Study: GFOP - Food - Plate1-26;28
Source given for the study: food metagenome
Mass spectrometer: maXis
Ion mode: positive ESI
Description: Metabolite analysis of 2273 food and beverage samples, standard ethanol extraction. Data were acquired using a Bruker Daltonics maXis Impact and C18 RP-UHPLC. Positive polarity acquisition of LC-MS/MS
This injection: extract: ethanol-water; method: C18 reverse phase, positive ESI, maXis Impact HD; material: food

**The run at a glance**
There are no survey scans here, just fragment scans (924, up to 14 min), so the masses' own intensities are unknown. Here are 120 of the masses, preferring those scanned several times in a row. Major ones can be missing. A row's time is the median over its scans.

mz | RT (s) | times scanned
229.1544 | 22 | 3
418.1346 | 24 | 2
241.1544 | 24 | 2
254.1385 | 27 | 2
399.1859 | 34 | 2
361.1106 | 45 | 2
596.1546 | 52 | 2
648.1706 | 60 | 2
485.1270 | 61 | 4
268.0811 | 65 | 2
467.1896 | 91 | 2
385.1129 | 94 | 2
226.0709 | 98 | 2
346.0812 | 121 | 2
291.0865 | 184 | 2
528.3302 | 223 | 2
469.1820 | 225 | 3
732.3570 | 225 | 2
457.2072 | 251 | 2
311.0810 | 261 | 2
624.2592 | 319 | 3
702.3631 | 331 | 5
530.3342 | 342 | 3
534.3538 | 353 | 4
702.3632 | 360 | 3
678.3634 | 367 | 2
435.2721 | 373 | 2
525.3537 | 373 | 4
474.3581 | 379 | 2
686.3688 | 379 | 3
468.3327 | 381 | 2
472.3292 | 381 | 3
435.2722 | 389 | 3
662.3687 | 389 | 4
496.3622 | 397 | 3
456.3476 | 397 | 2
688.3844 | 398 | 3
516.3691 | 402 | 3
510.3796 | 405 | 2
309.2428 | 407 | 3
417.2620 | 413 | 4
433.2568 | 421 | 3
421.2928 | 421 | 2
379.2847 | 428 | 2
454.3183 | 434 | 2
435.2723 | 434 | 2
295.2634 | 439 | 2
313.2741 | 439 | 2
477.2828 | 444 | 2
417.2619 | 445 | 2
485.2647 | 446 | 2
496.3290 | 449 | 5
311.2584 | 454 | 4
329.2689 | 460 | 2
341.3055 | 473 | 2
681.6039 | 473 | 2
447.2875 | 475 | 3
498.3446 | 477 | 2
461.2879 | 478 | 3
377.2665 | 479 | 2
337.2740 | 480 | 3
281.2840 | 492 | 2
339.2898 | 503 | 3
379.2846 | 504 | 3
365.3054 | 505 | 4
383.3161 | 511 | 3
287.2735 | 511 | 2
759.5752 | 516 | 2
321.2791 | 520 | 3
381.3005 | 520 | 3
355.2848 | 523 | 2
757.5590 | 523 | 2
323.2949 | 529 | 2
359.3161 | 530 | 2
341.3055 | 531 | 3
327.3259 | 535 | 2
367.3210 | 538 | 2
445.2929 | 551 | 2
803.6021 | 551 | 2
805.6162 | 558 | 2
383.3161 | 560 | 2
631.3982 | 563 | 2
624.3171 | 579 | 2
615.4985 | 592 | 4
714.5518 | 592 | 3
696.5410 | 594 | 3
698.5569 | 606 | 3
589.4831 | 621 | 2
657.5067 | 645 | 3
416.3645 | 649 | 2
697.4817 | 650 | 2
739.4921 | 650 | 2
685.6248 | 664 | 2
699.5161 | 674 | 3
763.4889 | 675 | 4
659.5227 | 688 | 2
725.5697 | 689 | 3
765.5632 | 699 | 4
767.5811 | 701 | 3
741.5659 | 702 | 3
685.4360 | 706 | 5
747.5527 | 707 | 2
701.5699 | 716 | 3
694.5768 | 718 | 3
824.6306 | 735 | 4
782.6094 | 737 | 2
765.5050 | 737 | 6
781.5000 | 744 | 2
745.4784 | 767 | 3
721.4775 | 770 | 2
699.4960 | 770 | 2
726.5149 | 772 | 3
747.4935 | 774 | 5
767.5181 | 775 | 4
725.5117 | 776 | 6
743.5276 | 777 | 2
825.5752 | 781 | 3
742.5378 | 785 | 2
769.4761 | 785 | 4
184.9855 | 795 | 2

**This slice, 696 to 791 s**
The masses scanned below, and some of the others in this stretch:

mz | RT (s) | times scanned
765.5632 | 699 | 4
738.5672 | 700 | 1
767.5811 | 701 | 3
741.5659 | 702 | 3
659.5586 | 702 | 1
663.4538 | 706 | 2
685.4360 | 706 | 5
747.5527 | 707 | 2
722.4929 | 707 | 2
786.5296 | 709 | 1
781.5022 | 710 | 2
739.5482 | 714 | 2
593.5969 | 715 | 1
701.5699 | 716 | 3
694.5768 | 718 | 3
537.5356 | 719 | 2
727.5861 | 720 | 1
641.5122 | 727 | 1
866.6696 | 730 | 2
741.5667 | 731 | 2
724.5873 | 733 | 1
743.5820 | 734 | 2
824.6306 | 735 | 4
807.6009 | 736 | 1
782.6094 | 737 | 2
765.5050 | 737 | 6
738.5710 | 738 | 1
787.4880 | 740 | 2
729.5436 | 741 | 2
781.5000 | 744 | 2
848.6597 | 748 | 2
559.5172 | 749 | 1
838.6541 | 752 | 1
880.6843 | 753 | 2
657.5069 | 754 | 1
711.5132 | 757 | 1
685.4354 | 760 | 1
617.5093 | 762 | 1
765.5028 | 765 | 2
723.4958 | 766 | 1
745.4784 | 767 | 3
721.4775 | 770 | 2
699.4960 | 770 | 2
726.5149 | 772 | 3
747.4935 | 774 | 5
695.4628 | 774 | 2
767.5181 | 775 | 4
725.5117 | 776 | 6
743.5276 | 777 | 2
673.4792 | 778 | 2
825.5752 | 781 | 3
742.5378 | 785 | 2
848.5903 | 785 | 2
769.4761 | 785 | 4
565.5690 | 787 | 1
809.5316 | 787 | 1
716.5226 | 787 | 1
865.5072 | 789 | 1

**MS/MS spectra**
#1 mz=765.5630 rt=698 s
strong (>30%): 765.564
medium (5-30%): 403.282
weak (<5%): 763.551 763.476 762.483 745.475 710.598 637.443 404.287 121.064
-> Best ion formula, uncertain: C46H78NaO7+. Estimated probability 0.61.

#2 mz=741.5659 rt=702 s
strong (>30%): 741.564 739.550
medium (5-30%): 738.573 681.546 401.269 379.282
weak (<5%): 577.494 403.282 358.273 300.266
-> Mass differences fit C2H4O2 to 681.546. Formula: undetermined. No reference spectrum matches.

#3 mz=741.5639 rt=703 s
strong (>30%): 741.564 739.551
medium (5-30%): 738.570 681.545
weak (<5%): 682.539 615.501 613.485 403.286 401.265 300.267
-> Mass differences fit C2H4O2 to 681.545. Formula candidates: C41H77N2O9+, score 0.10. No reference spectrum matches.

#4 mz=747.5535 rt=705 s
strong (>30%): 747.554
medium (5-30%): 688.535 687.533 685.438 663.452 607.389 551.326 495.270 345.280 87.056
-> Mass differences fit C2H4O2 to 687.533. Best ion formula, uncertain: C46H76NaO6+.

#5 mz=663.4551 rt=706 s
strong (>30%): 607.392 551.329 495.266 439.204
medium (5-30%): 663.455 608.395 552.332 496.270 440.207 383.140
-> Tris(2,4-di-tert-butylphenyl)phosphate, C42H63O4P, [M+H]+, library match (level 2). SMILES CC(C)(C)c1ccc(OP(=O)(Oc2ccc(C(C)(C)C)cc2C(C)(C)C)Oc2ccc(C(C)(C)C)cc2C(C)(C)C)c(C(C)(C)C)c1 Isomers are not excluded.

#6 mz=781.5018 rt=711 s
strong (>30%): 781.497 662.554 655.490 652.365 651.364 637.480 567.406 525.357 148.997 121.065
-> Best ion formula, uncertain: C41H75NaO10P+. This ion alone may not settle the call. Estimated probability 0.52.

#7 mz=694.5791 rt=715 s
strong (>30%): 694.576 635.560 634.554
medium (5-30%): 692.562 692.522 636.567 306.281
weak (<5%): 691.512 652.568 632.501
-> Reads as inorganic or metal-containing ion. Estimated probability 0.80.

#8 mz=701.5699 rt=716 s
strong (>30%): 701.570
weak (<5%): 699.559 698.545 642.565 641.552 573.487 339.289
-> Mass differences fit C2H4O2 to 641.552. Formula candidates: C44H77O6+, score 0.32. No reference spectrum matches.

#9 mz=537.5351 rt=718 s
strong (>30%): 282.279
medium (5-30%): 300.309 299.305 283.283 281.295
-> [M+H]+ of C34H68N2O2; a weak lead is N-[2-(hexadecanoylamino)ethyl]hexadecanamide, CCCCCCCCCCCCCCCC(=O)NCCNC(=O)CCCCCCCCCCCCCCC or something close to it. Estimated probability 0.68.

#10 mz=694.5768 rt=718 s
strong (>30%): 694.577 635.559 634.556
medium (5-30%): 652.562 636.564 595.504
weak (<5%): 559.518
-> Reads as inorganic or metal-containing ion. Estimated probability 0.80.

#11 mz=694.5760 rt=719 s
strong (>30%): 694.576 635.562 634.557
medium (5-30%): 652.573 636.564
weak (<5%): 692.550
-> Reads as inorganic or metal-containing ion. Estimated probability 0.80.

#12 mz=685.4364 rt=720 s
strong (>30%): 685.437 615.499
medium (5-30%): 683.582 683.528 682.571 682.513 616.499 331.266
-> This mass peaks at the same time as that of scan 5, and together they fit one molecule, C42H63O4P, as [M+H]+ there and [M+Na]+ here. The ion is then C42H63NaO4P+.

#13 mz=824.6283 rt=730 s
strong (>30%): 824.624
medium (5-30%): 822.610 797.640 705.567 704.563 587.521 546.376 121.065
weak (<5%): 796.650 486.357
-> Fragments with one fitting formula: 121.065 C8H9O+. Formula: undetermined. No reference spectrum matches.

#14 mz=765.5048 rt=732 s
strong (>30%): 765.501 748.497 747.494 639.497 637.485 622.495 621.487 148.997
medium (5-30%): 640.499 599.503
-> Mass differences fit H2O to 747.494. Formula: undetermined. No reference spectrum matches.

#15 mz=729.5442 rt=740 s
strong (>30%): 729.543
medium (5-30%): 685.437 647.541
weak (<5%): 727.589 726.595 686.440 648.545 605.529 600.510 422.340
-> Formula: undetermined. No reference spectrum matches.

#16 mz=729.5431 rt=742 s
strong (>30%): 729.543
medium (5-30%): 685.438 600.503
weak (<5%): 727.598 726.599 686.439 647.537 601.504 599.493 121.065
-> Best ion formula, uncertain: C41H78O8P+. This ion alone may not settle the call.

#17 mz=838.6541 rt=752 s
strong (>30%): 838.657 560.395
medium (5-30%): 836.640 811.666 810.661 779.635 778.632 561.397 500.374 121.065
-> Mass differences fit CO to 810.661. Fragments with one fitting formula: 121.065 C8H9O+. Formula: undetermined. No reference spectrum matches.

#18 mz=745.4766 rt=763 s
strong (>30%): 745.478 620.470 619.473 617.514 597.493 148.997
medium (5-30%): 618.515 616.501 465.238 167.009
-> Ion C41H71NaO8P+, likely [M+Na]+ of C41H71O8P; structure open.

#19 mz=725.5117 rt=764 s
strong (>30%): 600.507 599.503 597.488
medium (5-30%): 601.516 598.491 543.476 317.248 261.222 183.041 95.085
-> [M+H]+ of C41H73O8P; a weak lead is CCCCCC=CCC=CCCCCCCCC(=O)OCC(COP(=O)(O)OCC)OC(=O)CCCCCCCC=CCC=CCCCCC or something close to it. Estimated probability 0.60.

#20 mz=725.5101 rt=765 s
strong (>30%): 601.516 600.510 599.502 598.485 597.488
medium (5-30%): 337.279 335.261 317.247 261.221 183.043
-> Ion formula C41H74O8P+; adduct and structure open.

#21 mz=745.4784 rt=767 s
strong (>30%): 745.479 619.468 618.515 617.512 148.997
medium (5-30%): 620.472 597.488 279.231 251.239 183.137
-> Ion C41H71NaO8P+, likely [M+Na]+ of C41H71O8P; structure open. Estimated probability 0.74. Class: Glycerophospholipids.
Structure candidates for C41H71O8P [M+Na]+, most likely first: CCC=CCC=CCC=CCCCCCCCC(=O)OC(COC(=O)CCCCCCCC=CCC=CCCCCC)COP(=O)(O)OCC, p=19%; CCC=CCC=CCC=CCCCCCCCCCC(=O)OC(COC(=O)CCCCCCCC=CCC=CCCC)COP(=O)(O)OCC, p=16%; CCC=CCC=CCC=CCC=CCCC(=O)OC(COC(=O)CCCCCCCCCC=CCCCCCCCC)COP(=O)(O)OCC, p=4%; something else, p=61%

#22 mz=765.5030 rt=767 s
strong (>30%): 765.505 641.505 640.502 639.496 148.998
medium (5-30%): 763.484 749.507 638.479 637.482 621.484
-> Best ion formula, uncertain: C41H75NaO9P+. This ion alone may not settle the call. Estimated probability 0.57.

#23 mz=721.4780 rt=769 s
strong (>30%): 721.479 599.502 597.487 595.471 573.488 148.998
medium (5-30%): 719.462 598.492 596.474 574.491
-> Ion C39H71NaO8P+, likely [M+Na]+ of C39H71O8P; structure open. Estimated probability 0.75.

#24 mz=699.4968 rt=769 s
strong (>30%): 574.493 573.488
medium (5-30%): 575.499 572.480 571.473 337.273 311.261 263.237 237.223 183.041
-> Elutes with scan 23, and the two masses fit one molecule, C39H71O8P, as [M+Na]+ there and [M+H]+ here. [M+H]+ of C39H71O8P; a weak lead is CCC=CCC=CCC=CCCCCCCCC(=O)OC(COC(=O)CCCCCCCCCCCCCCC)COP(=O)(O)OCC or something close to it. Estimated probability 0.65. Class: Glycerophospholipids.

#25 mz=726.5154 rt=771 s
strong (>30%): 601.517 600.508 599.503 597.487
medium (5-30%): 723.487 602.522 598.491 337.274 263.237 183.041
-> Ion formula C41H74O8P+; adduct and structure open. What was isolated is the M+1 isotope of that ion.

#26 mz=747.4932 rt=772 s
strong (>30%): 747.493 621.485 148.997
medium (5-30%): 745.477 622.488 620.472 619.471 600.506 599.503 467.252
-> Elutes with scan 19, and the two masses fit one molecule, C41H73O8P, as [M+H]+ there and [M+Na]+ here. [M+Na]+ of C41H73O8P; a weak lead is CCCCCC=CCC=CCCCCCCCC(=O)OCC(COP(=O)(O)OCC)OC(=O)CCCCCCCC=CCC=CCCCCC or something close to it. Estimated probability 0.51.

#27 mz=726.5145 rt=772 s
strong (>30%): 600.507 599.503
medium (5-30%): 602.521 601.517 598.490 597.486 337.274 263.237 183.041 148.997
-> [M+H]+ of C41H73O8P; a weak lead is CCC=CCC=CCC=CCCCCCC(=O)OC(COC(=O)CCCCCCCCCC=CCCCCCCCC)COP(=O)(O)OCC or something close to it. What was isolated is the M+1 isotope of that ion. Estimated probability 0.52.

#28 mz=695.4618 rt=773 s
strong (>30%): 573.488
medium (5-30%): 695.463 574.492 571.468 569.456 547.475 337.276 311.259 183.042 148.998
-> Best ion formula, uncertain: C37H69NaO8P+. Estimated probability 0.59.
Structure candidates for C37H69O8P [M+Na]+, most likely first: CCCCCCC=CCCCCCCCC(=O)OCC(COP(=O)(O)OCC)OC(=O)CCCCCCCC=CCCCCCC, p=11%; something else, p=89%

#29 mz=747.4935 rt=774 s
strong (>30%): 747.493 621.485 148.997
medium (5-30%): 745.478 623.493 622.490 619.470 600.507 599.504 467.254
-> Comes out with scan 19, and together they fit one molecule, C41H73O8P, as [M+H]+ there and [M+Na]+ here. [M+Na]+ of C41H73O8P; a weak lead is CCCCCC=CCC=CCCCCCCCC(=O)OCC(COP(=O)(O)OCC)OC(=O)CCCCCCCC=CCC=CCCCCC or something close to it. Estimated probability 0.52. Class: Glycerophospholipids.

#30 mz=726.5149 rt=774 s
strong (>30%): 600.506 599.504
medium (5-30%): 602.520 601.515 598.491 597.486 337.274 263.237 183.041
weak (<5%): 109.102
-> [M+H]+ of C41H73O8P; a weak lead is CCC=CCC=CCC=CCCCCCC(=O)OC(COC(=O)CCCCCCCCCC=CCCCCCCCC)COP(=O)(O)OCC or something close to it. What was isolated is the M+1 isotope of that ion. Estimated probability 0.52.

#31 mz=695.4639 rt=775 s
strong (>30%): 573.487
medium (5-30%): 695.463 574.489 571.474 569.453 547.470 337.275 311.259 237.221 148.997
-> Best ion formula, uncertain: C37H69NaO8P+. Estimated probability 0.59.
Structure candidates for C37H69O8P [M+Na]+, most likely first: CCCCCCC=CCCCCCCCC(=O)OCC(COP(=O)(O)OCC)OC(=O)CCCCCCCC=CCCCCCC, p=11%; something else, p=89%

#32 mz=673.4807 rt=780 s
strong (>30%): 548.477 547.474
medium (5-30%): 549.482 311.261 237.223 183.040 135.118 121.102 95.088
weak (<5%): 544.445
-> [M+H]+ of C37H69O8P: CCCCCCC=CCCCCCCCC(=O)OCC(COP(=O)(O)OCC)OC(=O)CCCCCCCC=CCCCCCC, or an isomer much like it. Estimated probability 0.91.
Structure candidates for C37H69O8P [M+H]+, most likely first: CCCCCCC=CCCCCCCCC(=O)OCC(COP(=O)(O)OCC)OC(=O)CCCCCCCC=CCCCCCC, p=27%; CCCCCC=CCCCCCCCC(=O)OCC(COP(=O)(O)OCC)OC(=O)CCCCCCCC=CCCCCCCC, p=6%; CCCCCC=CCC=CCCCCCCCC(=O)OC(COC(=O)CCCCCCCCCCCCC)COP(=O)(O)OCC, p=5%; CCCC=CCCCCCCCC(=O)OCC(COP(=O)(O)OCC)OC(=O)CCCCCCCC=CCCCCCCCCC, p=4%; something else, p=58%

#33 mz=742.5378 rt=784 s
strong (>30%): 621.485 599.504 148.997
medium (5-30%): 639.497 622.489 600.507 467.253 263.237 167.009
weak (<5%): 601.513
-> Ion formula C41H77NO8P+; adduct and structure open. Estimated probability 0.91.

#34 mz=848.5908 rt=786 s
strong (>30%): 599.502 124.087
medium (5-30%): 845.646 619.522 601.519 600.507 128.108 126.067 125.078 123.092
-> Fragments with one fitting formula: 128.108 C7H14NO+, 124.087 C6H10N3+, 123.092 C7H11N2+. Formula: undetermined. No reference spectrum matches.

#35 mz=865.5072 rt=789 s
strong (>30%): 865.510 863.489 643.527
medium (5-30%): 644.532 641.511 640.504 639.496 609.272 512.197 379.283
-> Best ion formula, uncertain: C48H74NaO12+.

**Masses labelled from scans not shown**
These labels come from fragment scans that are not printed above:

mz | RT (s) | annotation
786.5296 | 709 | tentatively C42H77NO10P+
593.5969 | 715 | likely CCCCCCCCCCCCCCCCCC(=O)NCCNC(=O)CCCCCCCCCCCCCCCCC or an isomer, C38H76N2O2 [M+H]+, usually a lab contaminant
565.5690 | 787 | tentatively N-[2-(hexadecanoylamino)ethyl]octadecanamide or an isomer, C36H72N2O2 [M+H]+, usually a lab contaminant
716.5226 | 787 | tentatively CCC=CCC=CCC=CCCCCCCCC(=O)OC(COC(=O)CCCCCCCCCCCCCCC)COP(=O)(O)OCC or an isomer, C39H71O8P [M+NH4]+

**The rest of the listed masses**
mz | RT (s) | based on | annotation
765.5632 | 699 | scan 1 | tentatively C46H78NaO7+
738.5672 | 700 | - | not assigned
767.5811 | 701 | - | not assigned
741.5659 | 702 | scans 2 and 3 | not assigned
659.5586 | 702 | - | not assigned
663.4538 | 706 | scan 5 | putatively Tris(2,4-di-tert-butylphenyl)phosphate, C42H63O4P [M+H]+, usually a lab contaminant
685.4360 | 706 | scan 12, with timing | probably [M+Na]+ of the molecule that gives 663.4538 (putatively Tris(2,4-di-tert-butylphenyl)phosphate), usually a lab contaminant
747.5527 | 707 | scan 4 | tentatively C46H76NaO6+
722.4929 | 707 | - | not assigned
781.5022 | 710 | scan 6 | tentatively C41H75NaO10P+
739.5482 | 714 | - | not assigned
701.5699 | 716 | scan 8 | not assigned
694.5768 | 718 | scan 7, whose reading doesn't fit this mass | not assigned
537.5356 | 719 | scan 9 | tentatively N-[2-(hexadecanoylamino)ethyl]hexadecanamide or an isomer, C34H68N2O2 [M+H]+, usually a lab contaminant
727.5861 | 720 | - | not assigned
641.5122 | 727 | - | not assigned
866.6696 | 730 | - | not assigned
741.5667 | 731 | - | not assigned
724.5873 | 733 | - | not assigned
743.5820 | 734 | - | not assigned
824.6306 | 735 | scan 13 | not assigned
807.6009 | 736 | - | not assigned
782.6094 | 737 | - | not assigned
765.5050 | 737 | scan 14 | not assigned
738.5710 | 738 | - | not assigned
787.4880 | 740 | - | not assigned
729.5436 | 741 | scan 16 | tentatively C41H78O8P+
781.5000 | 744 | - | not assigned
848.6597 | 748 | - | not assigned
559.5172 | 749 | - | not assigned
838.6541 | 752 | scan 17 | not assigned
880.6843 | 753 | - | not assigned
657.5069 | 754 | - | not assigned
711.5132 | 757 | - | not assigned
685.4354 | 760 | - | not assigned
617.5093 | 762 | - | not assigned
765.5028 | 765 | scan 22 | tentatively C41H75NaO9P+
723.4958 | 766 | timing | probably [M+H]+ of the molecule that gives 745.4784 (C41H71O8P)
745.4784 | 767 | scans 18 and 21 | probably C41H71O8P [M+Na]+
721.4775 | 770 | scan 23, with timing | probably [M+Na]+ of the molecule that gives 699.4960 (C39H71O8P)
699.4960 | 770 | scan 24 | tentatively CCC=CCC=CCC=CCCCCCCCC(=O)OC(COC(=O)CCCCCCCCCCCCCCC)COP(=O)(O)OCC or an isomer, C39H71O8P [M+H]+
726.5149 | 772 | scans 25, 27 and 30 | perhaps an isotope peak of C41H74O8P+
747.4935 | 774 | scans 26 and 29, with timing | probably [M+Na]+ of the molecule that gives 725.5117 (C41H73O8P)
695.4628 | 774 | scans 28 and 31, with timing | probably [M+Na]+ of the molecule that gives 673.4792 (C37H69O8P)
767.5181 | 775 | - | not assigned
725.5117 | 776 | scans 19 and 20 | tentatively CCCCCC=CCC=CCCCCCCCC(=O)OCC(COP(=O)(O)OCC)OC(=O)CCCCCCCC=CCC=CCCCCC or an isomer, C41H73O8P [M+H]+
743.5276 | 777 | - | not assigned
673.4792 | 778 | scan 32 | CCCCCCC=CCCCCCCCC(=O)OCC(COP(=O)(O)OCC)OC(=O)CCCCCCCC=CCCCCCC or an isomer, C37H69O8P [M+H]+
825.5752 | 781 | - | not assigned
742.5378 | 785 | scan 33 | C41H77NO8P+
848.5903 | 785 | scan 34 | not assigned
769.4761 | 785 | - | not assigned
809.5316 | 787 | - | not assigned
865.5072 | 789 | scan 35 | tentatively C48H74NaO12+

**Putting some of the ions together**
- At 706 s, 2 masses probably come from one molecule, putatively Tris(2,4-di-tert-butylphenyl)phosphate (C42H63O4P), usually a lab contaminant: 663.4538 [M+H]+ and 685.4360 [M+Na]+.
- At 767 s, 2 masses probably come from one molecule, C41H71O8P: 745.4784 [M+Na]+ and 723.4958 [M+H]+.
- At 770 s, 2 masses probably come from one molecule, tentatively CCC=CCC=CCC=CCCCCCCCC(=O)OC(COC(=O)CCCCCCCCCCCCCCC)COP(=O)(O)OCC or an isomer (C39H71O8P): 699.4960 [M+H]+ and 721.4775 [M+Na]+.
- At 776 s, 2 masses probably come from one molecule, tentatively CCCCCC=CCC=CCCCCCCCC(=O)OCC(COP(=O)(O)OCC)OC(=O)CCCCCCCC=CCC=CCCCCC or an isomer (C41H73O8P): 725.5117 [M+H]+ and 747.4935 [M+Na]+.
- At 778 s, 2 masses probably come from one molecule, CCCCCCC=CCCCCCCCC(=O)OCC(COP(=O)(O)OCC)OC(=O)CCCCCCCC=CCCCCCC or an isomer (C37H69O8P): 673.4792 [M+H]+ and 695.4628 [M+Na]+.